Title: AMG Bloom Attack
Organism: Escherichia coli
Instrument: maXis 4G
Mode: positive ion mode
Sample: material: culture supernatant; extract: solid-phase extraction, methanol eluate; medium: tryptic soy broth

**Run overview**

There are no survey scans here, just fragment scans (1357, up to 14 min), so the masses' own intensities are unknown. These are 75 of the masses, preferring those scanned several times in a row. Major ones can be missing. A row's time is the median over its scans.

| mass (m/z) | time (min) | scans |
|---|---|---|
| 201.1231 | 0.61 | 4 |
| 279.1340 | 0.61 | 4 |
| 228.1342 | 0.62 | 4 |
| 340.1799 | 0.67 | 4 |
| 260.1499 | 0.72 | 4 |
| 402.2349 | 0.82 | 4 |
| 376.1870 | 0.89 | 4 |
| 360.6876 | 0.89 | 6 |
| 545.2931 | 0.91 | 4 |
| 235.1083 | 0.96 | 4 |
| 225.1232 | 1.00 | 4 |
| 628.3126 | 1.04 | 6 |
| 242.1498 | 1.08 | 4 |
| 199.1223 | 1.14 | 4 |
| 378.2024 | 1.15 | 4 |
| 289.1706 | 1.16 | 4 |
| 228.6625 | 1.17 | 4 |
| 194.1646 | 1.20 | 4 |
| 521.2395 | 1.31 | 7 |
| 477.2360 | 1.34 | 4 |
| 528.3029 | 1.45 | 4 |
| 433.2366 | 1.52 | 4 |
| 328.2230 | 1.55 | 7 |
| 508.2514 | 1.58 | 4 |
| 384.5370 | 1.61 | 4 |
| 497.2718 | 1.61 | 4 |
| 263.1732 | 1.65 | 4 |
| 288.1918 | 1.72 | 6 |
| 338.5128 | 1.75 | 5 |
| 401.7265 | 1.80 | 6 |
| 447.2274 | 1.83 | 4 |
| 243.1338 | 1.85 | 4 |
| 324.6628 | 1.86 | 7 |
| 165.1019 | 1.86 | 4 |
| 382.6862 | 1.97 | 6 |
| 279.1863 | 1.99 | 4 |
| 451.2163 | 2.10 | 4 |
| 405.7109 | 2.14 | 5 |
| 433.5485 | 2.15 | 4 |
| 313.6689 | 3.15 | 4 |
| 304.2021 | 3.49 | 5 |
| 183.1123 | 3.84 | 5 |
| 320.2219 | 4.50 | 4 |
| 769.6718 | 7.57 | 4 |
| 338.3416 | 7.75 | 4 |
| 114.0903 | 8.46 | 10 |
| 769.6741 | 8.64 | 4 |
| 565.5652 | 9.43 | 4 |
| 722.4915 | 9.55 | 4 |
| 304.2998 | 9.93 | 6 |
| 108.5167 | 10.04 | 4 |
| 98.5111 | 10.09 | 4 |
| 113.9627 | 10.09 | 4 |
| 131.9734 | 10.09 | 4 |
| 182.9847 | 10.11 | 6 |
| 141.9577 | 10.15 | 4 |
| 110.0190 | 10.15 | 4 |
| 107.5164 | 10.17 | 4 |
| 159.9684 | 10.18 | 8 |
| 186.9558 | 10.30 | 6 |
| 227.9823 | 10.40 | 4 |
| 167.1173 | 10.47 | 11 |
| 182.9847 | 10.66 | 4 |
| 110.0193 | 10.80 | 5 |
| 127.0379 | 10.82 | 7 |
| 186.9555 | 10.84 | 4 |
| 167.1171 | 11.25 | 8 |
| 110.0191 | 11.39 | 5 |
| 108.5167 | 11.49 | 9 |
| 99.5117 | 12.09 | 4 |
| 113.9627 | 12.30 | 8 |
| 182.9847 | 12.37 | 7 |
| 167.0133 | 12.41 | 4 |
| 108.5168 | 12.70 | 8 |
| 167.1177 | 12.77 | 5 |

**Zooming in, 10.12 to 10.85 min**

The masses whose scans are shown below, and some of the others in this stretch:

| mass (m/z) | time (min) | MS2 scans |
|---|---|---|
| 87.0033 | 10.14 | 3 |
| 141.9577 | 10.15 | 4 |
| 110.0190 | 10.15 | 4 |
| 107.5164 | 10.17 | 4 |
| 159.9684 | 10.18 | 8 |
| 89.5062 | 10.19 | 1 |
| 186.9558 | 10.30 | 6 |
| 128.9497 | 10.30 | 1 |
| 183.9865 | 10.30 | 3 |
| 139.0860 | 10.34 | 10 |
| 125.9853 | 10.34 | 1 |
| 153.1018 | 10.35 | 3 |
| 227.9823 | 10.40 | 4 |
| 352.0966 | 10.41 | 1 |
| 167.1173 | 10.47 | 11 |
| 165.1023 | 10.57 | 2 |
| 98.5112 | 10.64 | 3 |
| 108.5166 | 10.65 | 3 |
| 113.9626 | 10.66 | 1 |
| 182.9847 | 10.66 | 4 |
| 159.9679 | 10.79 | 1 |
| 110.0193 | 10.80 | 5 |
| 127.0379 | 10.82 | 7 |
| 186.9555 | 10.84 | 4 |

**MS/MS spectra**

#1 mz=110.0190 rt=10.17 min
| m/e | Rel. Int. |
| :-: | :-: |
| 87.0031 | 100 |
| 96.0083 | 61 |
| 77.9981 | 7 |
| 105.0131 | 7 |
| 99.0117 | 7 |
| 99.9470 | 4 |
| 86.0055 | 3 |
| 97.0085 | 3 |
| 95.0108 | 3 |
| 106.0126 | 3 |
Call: Likely inorganic or metal-containing ion.

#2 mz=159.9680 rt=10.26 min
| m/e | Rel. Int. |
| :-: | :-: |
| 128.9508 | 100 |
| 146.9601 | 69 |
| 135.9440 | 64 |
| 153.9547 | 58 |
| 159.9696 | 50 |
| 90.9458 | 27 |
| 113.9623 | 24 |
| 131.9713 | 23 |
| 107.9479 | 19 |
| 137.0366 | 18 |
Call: Likely inorganic or metal-containing ion.

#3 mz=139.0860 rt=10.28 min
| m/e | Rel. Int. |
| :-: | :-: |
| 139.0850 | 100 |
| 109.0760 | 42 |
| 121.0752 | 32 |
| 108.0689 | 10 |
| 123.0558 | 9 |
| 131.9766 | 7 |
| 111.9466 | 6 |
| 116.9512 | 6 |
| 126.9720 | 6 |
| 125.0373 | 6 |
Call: Best ion formula, uncertain: C7H11N2O+.
Peaks: 139.0850 = precursor; 123.0558 = C6H7N2O+ (loss of CH4); 121.0752 = C7H9N2+ (loss of H2O); 109.0760 = C6H9N2+ (loss of CH2O)
Candidates for C7H10N2O [M+H]+, with the chance of each: 5-(oxolan-3-yl)-1H-imidazole, c1ncc(C2CCOC2)[nH]1: 0.14; 2-(6-methylpyrazin-2-yl)ethanol, Cc1cncc(CCO)n1: 0.05; (2,5-dimethylpyrimidin-4-yl)methanol, Cc1ncc(C)c(CO)n1: 0.04; something else: 0.77

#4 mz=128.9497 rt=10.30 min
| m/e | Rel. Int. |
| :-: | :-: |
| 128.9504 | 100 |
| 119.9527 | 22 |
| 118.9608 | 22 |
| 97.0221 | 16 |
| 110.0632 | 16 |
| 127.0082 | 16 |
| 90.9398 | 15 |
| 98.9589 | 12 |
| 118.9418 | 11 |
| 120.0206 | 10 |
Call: Best ion formula, uncertain: C2H3Cl2O2+. A better scan would help confirm this. Much of the strong signal is not assigned to this ion.

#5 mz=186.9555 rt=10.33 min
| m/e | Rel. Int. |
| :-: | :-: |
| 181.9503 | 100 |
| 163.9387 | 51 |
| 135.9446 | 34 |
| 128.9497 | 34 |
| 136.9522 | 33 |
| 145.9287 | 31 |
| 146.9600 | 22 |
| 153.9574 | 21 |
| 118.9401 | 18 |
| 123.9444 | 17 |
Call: Likely inorganic or metal-containing ion.

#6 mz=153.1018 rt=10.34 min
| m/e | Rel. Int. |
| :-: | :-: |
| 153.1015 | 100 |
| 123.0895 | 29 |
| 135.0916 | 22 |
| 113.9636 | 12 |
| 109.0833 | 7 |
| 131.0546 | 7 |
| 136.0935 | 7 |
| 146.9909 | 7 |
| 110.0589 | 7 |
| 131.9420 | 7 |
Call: Best ion formula, uncertain: C8H13N2O+.

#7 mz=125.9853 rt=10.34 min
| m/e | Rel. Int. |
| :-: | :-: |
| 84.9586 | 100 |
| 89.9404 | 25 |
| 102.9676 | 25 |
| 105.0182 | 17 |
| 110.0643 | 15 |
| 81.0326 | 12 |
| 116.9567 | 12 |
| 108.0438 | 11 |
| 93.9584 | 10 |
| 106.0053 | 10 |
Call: Reads as calcium adduct ion (CaC3H4NO2+). A better scan would help confirm this.

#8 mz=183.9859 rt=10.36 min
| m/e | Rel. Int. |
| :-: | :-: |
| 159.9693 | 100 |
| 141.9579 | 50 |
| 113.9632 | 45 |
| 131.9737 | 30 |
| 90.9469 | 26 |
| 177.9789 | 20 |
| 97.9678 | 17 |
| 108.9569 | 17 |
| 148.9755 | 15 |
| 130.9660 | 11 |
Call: Likely inorganic or metal-containing ion.

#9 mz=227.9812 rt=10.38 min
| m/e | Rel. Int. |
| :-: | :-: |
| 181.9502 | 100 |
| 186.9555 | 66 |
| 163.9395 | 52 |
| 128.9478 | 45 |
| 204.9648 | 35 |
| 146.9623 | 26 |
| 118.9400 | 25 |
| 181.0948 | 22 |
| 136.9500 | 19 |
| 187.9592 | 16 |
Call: Likely inorganic or metal-containing ion. A better scan would help confirm this.

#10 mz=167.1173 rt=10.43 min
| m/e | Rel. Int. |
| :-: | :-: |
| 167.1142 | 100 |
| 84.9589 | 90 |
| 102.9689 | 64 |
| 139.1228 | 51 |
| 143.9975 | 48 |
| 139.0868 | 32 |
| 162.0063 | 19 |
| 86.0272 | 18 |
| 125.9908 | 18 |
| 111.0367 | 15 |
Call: By mass alone: 139.1228 C8H15N2+.

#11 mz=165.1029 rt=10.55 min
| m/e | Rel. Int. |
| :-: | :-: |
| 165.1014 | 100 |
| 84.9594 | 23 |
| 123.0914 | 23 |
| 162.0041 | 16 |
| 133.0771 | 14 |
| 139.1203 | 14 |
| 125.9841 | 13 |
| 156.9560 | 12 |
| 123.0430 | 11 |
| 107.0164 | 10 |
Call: Best ion formula, uncertain: C9H13N2O+. A better scan would help confirm this.

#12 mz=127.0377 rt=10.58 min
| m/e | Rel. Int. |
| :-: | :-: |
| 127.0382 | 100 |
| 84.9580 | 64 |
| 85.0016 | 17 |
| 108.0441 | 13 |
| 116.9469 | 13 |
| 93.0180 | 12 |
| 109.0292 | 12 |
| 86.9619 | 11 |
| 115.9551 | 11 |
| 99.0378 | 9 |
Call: Best ion formula, uncertain: C6H7O3+. A better scan would help confirm this.

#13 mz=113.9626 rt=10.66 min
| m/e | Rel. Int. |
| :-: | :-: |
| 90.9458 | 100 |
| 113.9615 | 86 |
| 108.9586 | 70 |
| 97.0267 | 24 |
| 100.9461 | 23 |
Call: Reads as iron adduct ion (FeC2H4NO+). A better scan would help confirm this.

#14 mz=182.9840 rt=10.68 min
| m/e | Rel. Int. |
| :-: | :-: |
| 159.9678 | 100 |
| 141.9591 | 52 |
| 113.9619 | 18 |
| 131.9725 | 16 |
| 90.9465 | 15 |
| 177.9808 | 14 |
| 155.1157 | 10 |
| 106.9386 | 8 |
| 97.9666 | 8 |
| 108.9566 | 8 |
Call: Likely inorganic or metal-containing ion.

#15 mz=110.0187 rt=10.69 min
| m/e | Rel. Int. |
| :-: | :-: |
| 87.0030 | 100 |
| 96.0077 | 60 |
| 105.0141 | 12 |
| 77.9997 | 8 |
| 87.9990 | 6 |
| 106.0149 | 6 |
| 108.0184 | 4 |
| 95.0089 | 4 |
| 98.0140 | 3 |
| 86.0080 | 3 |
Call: Likely inorganic or metal-containing ion.

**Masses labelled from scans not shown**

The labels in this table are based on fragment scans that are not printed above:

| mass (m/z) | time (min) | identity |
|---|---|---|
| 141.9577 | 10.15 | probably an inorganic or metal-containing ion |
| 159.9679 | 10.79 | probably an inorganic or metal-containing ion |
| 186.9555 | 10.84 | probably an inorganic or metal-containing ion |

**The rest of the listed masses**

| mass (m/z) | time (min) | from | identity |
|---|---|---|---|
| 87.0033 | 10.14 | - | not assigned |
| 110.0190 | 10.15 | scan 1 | probably an inorganic or metal-containing ion |
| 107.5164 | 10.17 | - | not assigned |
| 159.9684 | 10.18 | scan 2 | probably an inorganic or metal-containing ion |
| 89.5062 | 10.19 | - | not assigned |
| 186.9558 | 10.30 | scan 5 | probably an inorganic or metal-containing ion |
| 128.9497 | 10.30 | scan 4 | tentatively C2H3Cl2O2+ (the spectrum may be mixed) |
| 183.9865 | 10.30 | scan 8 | probably an inorganic or metal-containing ion |
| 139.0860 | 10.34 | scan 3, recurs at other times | tentatively C7H11N2O+ (perhaps background, or a peak's tail) |
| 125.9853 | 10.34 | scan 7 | probably a calcium adduct ion |
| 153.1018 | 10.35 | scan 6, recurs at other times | tentatively C8H13N2O+ (perhaps background, or a peak's tail) |
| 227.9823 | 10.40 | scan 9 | probably an inorganic or metal-containing ion |
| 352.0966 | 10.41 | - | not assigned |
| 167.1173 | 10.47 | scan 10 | not assigned |
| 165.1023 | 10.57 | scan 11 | tentatively C9H13N2O+ |
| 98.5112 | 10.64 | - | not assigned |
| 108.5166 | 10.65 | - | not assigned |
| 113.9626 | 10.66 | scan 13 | probably an iron adduct ion |
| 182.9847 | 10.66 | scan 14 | probably an inorganic or metal-containing ion |
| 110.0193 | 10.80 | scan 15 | probably an inorganic or metal-containing ion |
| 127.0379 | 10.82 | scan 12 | tentatively C6H7O3+ |